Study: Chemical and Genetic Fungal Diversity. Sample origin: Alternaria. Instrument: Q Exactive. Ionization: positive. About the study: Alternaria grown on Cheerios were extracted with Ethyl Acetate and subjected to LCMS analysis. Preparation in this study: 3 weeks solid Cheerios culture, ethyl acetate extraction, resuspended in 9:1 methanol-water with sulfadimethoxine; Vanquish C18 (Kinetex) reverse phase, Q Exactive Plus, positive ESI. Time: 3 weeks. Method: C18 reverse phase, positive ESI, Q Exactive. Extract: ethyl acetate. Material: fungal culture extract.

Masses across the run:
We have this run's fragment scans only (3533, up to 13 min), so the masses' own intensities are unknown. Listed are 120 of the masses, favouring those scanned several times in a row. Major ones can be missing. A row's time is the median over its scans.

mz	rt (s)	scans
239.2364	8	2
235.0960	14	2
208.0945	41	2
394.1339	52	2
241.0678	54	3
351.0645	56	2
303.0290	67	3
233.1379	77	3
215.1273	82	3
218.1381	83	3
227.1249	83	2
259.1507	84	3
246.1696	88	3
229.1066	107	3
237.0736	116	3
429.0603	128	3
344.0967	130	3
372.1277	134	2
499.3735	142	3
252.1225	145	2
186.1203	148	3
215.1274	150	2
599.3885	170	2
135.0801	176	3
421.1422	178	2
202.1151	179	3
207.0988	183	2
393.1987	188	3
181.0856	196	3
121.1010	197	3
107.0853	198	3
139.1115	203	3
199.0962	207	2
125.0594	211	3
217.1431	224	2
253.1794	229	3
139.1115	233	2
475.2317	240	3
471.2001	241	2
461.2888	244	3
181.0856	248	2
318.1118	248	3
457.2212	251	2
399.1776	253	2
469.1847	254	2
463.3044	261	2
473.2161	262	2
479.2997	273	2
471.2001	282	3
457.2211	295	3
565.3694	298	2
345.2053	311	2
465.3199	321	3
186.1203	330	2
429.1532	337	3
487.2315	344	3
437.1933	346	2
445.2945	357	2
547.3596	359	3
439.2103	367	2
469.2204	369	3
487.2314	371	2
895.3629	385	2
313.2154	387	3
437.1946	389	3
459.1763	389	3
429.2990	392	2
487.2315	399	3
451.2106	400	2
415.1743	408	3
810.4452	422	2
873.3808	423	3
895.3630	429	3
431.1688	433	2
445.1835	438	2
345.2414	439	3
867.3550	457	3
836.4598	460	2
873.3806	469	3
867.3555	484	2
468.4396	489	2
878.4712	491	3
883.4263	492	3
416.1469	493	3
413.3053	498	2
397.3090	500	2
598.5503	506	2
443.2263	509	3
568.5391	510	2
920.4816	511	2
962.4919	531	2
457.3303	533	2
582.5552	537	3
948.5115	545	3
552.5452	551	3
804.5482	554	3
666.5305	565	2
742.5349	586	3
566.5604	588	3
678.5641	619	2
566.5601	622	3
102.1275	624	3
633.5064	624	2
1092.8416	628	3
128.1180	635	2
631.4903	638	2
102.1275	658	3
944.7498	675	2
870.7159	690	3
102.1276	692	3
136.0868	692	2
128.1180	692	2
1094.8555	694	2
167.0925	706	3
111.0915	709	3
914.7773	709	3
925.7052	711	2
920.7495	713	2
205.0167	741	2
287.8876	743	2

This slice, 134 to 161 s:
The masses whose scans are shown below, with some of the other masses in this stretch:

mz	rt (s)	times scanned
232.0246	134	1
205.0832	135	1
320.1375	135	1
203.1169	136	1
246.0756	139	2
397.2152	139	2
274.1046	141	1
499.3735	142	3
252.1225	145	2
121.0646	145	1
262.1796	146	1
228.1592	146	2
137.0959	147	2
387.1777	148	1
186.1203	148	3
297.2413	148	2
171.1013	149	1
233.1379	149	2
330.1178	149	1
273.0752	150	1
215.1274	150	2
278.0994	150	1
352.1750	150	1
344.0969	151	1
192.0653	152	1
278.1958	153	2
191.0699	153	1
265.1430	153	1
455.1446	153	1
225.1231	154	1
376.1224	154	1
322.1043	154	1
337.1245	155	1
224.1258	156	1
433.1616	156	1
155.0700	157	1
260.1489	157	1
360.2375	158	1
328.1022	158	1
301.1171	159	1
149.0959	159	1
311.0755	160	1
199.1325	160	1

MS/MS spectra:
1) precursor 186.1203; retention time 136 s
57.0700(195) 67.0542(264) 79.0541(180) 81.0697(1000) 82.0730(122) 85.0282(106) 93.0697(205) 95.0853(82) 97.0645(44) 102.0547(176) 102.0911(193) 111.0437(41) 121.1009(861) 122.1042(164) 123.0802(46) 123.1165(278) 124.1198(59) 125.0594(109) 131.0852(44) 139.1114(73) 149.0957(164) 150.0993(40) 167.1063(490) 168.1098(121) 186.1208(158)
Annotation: C10H17O3+; most likely C10H16O3 as [M+H]+. No structure assigned. What was isolated is the M+1 isotope of that ion. (p = 0.88)

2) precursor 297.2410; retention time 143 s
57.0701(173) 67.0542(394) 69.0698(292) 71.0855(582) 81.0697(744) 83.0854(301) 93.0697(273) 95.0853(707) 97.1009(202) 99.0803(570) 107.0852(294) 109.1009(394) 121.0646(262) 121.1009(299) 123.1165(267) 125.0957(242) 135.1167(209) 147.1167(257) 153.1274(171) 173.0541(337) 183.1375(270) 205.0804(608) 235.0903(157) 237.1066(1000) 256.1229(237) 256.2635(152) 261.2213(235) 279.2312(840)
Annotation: Best ion formula, uncertain: C18H33O3+. (p = 0.86).
Fragment ions: 279.2312: C18H31O2+ loss of H2O; 261.2213: C18H29O+ loss of 2 H2O; 183.1375: C11H19O2+; 153.1274: C10H17O+; 147.1167: C11H15+; 135.1167: C10H15+; 125.0957: C8H13O+; 123.1165: C9H15+; 121.0646: C8H9O+; 109.1009: C8H13+; 107.0852: C8H11+; 99.0803: C6H11O+; 97.1009: C7H13+; 95.0853: C7H11+; 93.0697: C7H9+; 83.0854: C6H11+; 81.0697: C6H9+; 71.0855: C5H11+; 69.0698: C5H9+; 67.0542: C5H7+; 57.0701: C4H9+

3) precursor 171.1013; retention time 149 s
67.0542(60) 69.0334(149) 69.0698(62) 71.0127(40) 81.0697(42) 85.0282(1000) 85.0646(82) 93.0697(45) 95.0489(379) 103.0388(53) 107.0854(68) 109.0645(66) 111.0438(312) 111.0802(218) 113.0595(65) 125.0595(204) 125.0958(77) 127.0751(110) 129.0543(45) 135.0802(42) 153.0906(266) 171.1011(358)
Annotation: Composition C9H15O3+; not identified further. (p = 1.00).
Fragment ions: 171.1011: precursor; 153.0906: C9H13O2+ loss of H2O; 135.0802: C9H11O+ loss of 2 H2O; 129.0543: C6H9O3+ loss of C3H6; 127.0751: C7H11O2+ loss of C2H4O; 125.0958: C8H13O+ loss of CH2O2; 125.0595: C7H9O2+ loss of C2H6O; 113.0595: C6H9O2+ loss of C3H6O; 111.0802: C7H11O+ loss of C2H4O2; 111.0438: C6H7O2+ loss of C3H8O; 109.0645: C7H9O+ loss of C2H6O2; 107.0854: C8H11+ loss of CH2O2 + H2O; 103.0388: C4H7O3+ loss of C5H8; 95.0489: C6H7O+ loss of C3H8O2; 93.0697: C7H9+ loss of C2H6O3; 85.0646: C5H9O+ loss of C4H6O2; 85.0282: C4H5O2+ loss of C5H10O; 81.0697: C6H9+ loss of C3H6O3; 71.0127: C3H3O2+; 69.0698: C5H9+; 69.0334: C4H5O+; 67.0542: C5H7+

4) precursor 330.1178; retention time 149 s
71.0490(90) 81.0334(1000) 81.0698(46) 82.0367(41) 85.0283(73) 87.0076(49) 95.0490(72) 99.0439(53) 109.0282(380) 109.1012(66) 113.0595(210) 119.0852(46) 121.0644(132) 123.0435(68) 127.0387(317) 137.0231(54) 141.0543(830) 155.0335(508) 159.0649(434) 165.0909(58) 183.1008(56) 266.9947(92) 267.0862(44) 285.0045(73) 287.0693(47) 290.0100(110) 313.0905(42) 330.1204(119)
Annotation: Composition C14H20NO8+; not identified further. (p = 1.00).
Fragment ions: 330.1204: precursor; 313.0905: C14H17O8+ loss of NH3; 267.0862: C13H15O6+ loss of CH5NO2; 183.1008: C10H15O3+; 165.0909: C10H13O2+; 159.0649: C7H11O4+; 155.0335: C7H7O4+; 141.0543: C7H9O3+; 137.0231: C7H5O3+; 127.0387: C6H7O3+; 123.0435: C7H7O2+; 121.0644: C8H9O+; 119.0852: C9H11+; 113.0595: C6H9O2+; 109.1012: C8H13+; 109.0282: C6H5O2+; 99.0439: C5H7O2+; 95.0490: C6H7O+; 87.0076: C3H3O3+; 85.0283: C4H5O2+; 81.0698: C6H9+; 81.0334: C5H5O+; 71.0490: C4H7O+

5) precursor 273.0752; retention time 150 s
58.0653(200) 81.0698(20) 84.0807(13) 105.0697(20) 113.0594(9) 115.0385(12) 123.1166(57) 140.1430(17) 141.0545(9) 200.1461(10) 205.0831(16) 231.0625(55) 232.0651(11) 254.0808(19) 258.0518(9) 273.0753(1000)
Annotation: Best ion formula, uncertain: C15H13O5+.

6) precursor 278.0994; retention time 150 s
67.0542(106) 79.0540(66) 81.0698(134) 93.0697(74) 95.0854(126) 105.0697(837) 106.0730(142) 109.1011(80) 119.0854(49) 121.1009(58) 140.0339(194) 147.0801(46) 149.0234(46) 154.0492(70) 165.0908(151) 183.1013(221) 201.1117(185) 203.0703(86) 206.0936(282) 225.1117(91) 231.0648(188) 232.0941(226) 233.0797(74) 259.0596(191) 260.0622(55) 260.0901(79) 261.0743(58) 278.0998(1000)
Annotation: Best ion formula, uncertain: C12H17NNaO5+. (p = 0.57).
Fragment ions: 278.0998: precursor; 232.0941: C11H15NNaO3+ loss of CH2O2; 225.1117: C12H17O4+ loss of NNaO; 206.0936: C12H14O3+•; 203.0703: C12H11O3+; 201.1117: C10H17O4+ loss of C2NNaO; 183.1013: C10H15O3+ loss of C2H2NNaO2; 165.0908: C10H13O2+; 154.0492: C7H8NO3+; 149.0234: C8H5O3+; 147.0801: C10H11O+; 140.0339: C6H6NO3+; 119.0854: C9H11+; 109.1011: C8H13+; 105.0697: C8H9+; 95.0854: C7H11+; 93.0697: C7H9+; 81.0698: C6H9+; 79.0540: C6H7+; 67.0542: C5H7+

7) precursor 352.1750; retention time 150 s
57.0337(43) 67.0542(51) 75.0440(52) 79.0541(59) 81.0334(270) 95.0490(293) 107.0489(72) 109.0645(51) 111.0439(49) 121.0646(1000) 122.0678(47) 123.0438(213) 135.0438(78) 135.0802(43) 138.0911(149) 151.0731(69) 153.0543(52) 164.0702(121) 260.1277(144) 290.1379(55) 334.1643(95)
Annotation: C18H26NO6+; most likely C18H25NO6 as [M+H]+. No structure assigned. (p = 0.91). Class: Phenols.
Fragment ions: 334.1643: C18H24NO5+ loss of H2O; 290.1379: C16H20NO4+ loss of C2H6O2; 260.1277: C15H18NO3+ loss of C3H8O3; 164.0702: C9H10NO2+; 153.0543: C8H9O3+; 138.0911: C8H12NO+; 135.0802: C9H11O+; 135.0438: C8H7O2+; 123.0438: C7H7O2+; 121.0646: C8H9O+; 111.0439: C6H7O2+; 109.0645: C7H9O+; 107.0489: C7H7O+; 95.0490: C6H7O+; 81.0334: C5H5O+; 79.0541: C6H7+; 75.0440: C3H7O2+; 67.0542: C5H7+; 57.0337: C3H5O+
Structure candidates for C18H25NO6 [M+H]+, most likely first: CC(O)C(O)C(O)C(O)C=CC=CC(=O)NCCc1ccc(O)cc1 (in silico) (21%); none of these (79%)

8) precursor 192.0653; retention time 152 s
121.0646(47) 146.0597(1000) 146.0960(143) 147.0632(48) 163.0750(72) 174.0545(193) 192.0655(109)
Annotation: [M+H]+ of C10H9NO3, probably (2-oxo-2,3-dihydro-1H-indol-3-yl)acetic acid, O=C(O)CC1C(O)=Nc2ccccc21. (p = 0.75).
Fragment ions: 192.0655: precursor; 174.0545: C10H8NO2+ loss of H2O; 146.0597: C9H8NO+ loss of CH2O2; 121.0646: C8H9O+ loss of C2HNO2
Structure candidates for C10H9NO3 [M+H]+, most likely first: (2-oxo-2,3-dihydro-1H-indol-3-yl)acetic acid, O=C(O)CC1C(O)=Nc2ccccc21 (75%); 4-hydroxy-1,2-dihydroquinoline-2-carboxylic acid, O=C(O)C1C=C(O)c2ccccc2N1 (3%); none of these (22%)

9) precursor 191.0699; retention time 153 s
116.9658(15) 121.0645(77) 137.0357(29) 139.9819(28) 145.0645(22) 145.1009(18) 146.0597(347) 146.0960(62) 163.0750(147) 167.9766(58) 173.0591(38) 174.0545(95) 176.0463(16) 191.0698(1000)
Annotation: Likely calcium adduct ion: CaC5H15N2O3+. (p = 0.58)

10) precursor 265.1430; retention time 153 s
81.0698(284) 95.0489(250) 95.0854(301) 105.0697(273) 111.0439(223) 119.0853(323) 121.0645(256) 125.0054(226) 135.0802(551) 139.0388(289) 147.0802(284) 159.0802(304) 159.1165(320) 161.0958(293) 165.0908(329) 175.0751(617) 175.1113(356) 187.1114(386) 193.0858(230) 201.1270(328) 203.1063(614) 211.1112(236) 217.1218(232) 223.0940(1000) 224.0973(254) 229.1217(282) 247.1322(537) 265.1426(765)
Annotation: C15H21O4+; most likely C15H20O4 as [M+H]+. No structure assigned. (p = 0.82).
Fragment ions: 265.1426: precursor; 247.1322: C15H19O3+ loss of H2O; 229.1217: C15H17O2+ loss of 2 H2O; 217.1218: C14H17O2+ loss of CH4O2; 211.1112: C15H15O+ loss of 3 H2O; 203.1063: C13H15O2+ loss of C2H6O2; 201.1270: C14H17O+ loss of CH2O2 + H2O; 193.0858: C11H13O3+ loss of C4H8O; 187.1114: C13H15O+ loss of C2H6O3; 175.1113: C12H15O+ loss of C3H6O3; 175.0751: C11H11O2+ loss of C4H10O2; 165.0908: C10H13O2+; 161.0958: C11H13O+; 159.1165: C12H15+; 159.0802: C11H11O+; 147.0802: C10H11O+; 139.0388: C7H7O3+; 135.0802: C9H11O+; 121.0645: C8H9O+; 119.0853: C9H11+; 111.0439: C6H7O2+; 105.0697: C8H9+; 95.0854: C7H11+; 95.0489: C6H7O+; 81.0698: C6H9+

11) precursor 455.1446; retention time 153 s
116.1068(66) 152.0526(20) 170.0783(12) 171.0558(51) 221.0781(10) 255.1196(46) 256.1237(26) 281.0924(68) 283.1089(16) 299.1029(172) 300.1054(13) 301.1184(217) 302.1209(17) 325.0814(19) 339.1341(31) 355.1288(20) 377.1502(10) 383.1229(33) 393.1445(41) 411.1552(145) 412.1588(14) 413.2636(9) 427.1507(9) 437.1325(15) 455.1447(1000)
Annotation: C18H28N2NaO8S+; most likely C18H28N2O8S as [M+Na]+. No structure assigned. (p = 0.81).
Fragment ions: 455.1447: precursor; 427.1507: C17H28N2NaO7S+ loss of CO; 411.1552: C17H28N2NaO6S+ loss of CO2; 393.1445: C17H26N2NaO5S+ loss of CH2O3; 383.1229: C15H24N2NaO6S+ loss of C3H4O2; 377.1502: C17H26N2NaO4S+ loss of CH2O4; 355.1288: C14H24N2NaO5S+; 339.1341: C14H24N2NaO4S+; 325.0814: C12H18N2NaO5S+; 283.1089: C11H20N2NaO3S+; 256.1237: C12H20N2O2S+•; 221.0781: C10H14NaO4+; 170.0783: C6H13NNaO3+; 152.0526: C8H10NS+; 116.1068: C6H14NO+

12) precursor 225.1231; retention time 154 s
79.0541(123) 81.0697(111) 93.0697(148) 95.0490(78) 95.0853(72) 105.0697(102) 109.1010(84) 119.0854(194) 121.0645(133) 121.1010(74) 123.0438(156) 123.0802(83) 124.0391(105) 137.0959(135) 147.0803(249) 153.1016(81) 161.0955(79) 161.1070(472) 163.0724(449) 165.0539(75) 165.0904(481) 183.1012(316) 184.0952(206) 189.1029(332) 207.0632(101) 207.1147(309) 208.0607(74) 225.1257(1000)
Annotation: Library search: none. No formula scored well. Mass differences fit 2 H2O to 189.1029, CH2O2 + H2O to 161.1070. Low-mass fragments fit 161.1070 C10H13N2+, 153.1016 C8H13N2O+, 137.0959 C9H13O+, 124.0391 C6H6NO2+, 123.0802 C8H11O+, 123.0438 C7H7O2+, 121.0645 C8H9O+, 119.0854 C9H11+, 109.1010 C8H13+, 105.0697 C8H9+, 95.0853 C7H11+, 95.0490 C6H7O+, 93.0697 C7H9+, 81.0697 C6H9+, 79.0541 C6H7+.

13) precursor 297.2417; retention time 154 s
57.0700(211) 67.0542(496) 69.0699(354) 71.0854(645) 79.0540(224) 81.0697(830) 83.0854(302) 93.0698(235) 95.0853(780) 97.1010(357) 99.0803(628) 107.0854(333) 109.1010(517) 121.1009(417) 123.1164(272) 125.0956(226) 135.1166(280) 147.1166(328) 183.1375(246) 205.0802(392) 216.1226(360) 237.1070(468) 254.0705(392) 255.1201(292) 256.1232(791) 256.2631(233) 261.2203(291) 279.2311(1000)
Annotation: Composition C18H33O3+; not identified further. (p = 1.00).
Fragment ions: 279.2311: C18H31O2+ loss of H2O; 261.2203: C18H29O+ loss of 2 H2O; 183.1375: C11H19O2+; 147.1166: C11H15+; 135.1166: C10H15+; 125.0956: C8H13O+; 123.1164: C9H15+; 109.1010: C8H13+; 107.0854: C8H11+; 99.0803: C6H11O+; 97.1010: C7H13+; 95.0853: C7H11+; 93.0698: C7H9+; 83.0854: C6H11+; 81.0697: C6H9+; 79.0540: C6H7+; 71.0854: C5H11+; 69.0699: C5H9+; 67.0542: C5H7+; 57.0700: C4H9+

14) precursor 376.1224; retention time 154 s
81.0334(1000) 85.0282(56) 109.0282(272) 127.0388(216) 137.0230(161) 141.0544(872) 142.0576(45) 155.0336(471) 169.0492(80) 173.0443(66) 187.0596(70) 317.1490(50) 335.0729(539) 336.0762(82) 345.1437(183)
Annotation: C15H22NO10+; most likely C15H18O10 as [M+NH4]+. No structure assigned. (p = 0.73).
Fragment ions: 187.0596: C8H11O5+; 173.0443: C7H9O5+; 169.0492: C8H9O4+; 155.0336: C7H7O4+; 141.0544: C7H9O3+; 137.0230: C7H5O3+; 127.0388: C6H7O3+; 109.0282: C6H5O2+; 85.0282: C4H5O2+; 81.0334: C5H5O+

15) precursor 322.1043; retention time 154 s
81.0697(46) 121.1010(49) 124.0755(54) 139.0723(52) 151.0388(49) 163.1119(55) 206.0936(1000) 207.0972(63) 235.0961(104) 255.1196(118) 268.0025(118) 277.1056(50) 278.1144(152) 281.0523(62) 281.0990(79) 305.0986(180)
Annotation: Best ion formula, uncertain: C17H17NNaO4+. (p = 0.57).
Fragment ions: 278.1144: C16H17NNaO2+ loss of CO2; 235.0961: C13H15O4+ loss of C4H2NNa; 206.0936: C13H13NNa+; 163.1119: C11H15O+; 151.0388: C8H7O3+; 124.0755: C7H10NO+; 81.0697: C6H9+

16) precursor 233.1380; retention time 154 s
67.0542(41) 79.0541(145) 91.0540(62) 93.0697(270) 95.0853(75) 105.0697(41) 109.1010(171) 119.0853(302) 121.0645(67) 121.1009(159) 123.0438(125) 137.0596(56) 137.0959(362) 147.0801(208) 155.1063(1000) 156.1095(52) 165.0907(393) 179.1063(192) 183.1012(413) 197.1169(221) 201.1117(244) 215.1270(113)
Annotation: Composition C11H21O5+; not identified further. (p = 1.00).
Fragment ions: 215.1270: C11H19O4+ loss of H2O; 201.1117: C10H17O4+ loss of CH4O; 197.1169: C11H17O3+ loss of 2 H2O; 183.1012: C10H15O3+; 179.1063: C11H15O2+ loss of 3 H2O; 165.0907: C10H13O2+; 155.1063: C9H15O2+ loss of C2H6O3; 147.0801: C10H11O+; 137.0959: C9H13O+; 137.0596: C8H9O2+; 123.0438: C7H7O2+; 121.0645: C8H9O+; 119.0853: C9H11+; 109.1010: C8H13+; 105.0697: C8H9+; 95.0853: C7H11+; 93.0697: C7H9+; 91.0540: C7H7+; 79.0541: C6H7+; 67.0542: C5H7+

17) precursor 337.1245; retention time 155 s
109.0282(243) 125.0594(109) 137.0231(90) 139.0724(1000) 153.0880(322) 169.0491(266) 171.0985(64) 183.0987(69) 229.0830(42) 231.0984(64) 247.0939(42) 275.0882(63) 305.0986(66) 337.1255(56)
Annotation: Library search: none. Candidate ion formulas, none certain: C15H22NaO7+, score 0.10. Low-mass fragments fit 169.0491 C8H9O4+, 125.0594 C7H9O2+, 109.0282 C6H5O2+.

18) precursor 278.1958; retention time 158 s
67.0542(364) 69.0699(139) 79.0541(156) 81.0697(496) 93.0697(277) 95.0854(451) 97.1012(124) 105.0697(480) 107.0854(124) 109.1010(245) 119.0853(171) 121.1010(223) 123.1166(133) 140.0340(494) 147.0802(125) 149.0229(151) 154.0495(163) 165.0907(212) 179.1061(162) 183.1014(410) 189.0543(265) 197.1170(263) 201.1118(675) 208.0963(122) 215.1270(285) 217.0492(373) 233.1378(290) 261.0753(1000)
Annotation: Best ion formula, uncertain: C13H28NO5+. Another ion of the same compound would help confirm this. (p = 0.86).
Fragment ions: 233.1378: C11H21O5+ loss of C2H7N; 215.1270: C11H19O4+; 201.1118: C10H17O4+; 197.1170: C11H17O3+; 183.1014: C10H15O3+; 179.1061: C11H15O2+; 165.0907: C10H13O2+; 147.0802: C10H11O+; 123.1166: C9H15+; 119.0853: C9H11+; 109.1010: C8H13+; 107.0854: C8H11+; 105.0697: C8H9+; 97.1012: C7H13+; 95.0854: C7H11+; 93.0697: C7H9+; 81.0697: C6H9+; 79.0541: C6H7+; 69.0699: C5H9+; 67.0542: C5H7+

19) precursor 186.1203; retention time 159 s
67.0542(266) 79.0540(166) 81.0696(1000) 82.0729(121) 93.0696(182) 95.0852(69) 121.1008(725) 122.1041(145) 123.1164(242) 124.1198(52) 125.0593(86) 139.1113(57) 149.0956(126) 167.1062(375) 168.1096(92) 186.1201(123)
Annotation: C10H17O3+; most likely C10H16O3 as [M+H]+. No structure assigned. What was isolated is the M+1 isotope of that ion. (p = 0.88)

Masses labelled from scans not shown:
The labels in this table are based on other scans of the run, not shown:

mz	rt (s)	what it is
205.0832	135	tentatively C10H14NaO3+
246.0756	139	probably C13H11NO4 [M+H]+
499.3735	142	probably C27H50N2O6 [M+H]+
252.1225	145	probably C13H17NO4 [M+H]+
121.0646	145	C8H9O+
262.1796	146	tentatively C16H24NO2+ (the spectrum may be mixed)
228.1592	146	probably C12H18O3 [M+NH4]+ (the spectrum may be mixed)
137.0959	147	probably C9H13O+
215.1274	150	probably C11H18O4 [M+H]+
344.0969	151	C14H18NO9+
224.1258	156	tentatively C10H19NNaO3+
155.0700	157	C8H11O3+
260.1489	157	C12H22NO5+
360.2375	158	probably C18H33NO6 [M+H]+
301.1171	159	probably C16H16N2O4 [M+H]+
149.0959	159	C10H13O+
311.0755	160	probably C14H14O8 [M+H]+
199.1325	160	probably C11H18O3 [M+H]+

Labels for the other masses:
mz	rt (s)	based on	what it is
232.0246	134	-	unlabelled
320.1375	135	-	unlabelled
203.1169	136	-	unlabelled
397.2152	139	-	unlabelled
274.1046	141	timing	probably [M+Na]+ of the molecule that gives 252.1225 (C13H17NO4)
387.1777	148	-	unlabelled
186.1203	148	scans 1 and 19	perhaps an isotope peak of C10H17O3+
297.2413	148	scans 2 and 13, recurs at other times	tentatively C18H33O3+ (perhaps background, or a peak's tail)
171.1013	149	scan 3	C9H15O3+
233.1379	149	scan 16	C11H21O5+
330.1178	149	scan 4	C14H20NO8+
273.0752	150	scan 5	tentatively C15H13O5+
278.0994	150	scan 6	tentatively C12H17NNaO5+
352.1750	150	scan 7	probably C18H25NO6 [M+H]+
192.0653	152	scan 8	likely (2-oxo-2,3-dihydro-1H-indol-3-yl)acetic acid, C10H9NO3 [M+H]+
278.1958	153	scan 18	tentatively C13H28NO5+
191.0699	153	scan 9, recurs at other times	probably a calcium adduct ion (perhaps background, or a peak's tail)
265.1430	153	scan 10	probably C15H20O4 [M+H]+
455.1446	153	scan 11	probably C18H28N2O8S [M+Na]+
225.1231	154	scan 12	unlabelled
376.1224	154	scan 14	probably C15H18O10 [M+NH4]+
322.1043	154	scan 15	tentatively C17H17NNaO4+
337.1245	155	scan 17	unlabelled
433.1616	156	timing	probably [M+H]+ of the molecule that gives 455.1446 (C18H28N2O8S)
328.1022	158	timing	probably [M+NH4]+ of the molecule that gives 311.0755 (C14H14O8)

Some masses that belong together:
- At 145 s, 2 masses probably come from one molecule, C13H17NO4: 252.1225 [M+H]+ and 274.1046 [M+Na]+.
- At 153 s, 2 masses probably come from one molecule, C18H28N2O8S: 455.1446 [M+Na]+ and 433.1616 [M+H]+.
- At 160 s, 2 masses probably come from one molecule, C14H14O8: 311.0755 [M+H]+ and 328.1022 [M+NH4]+.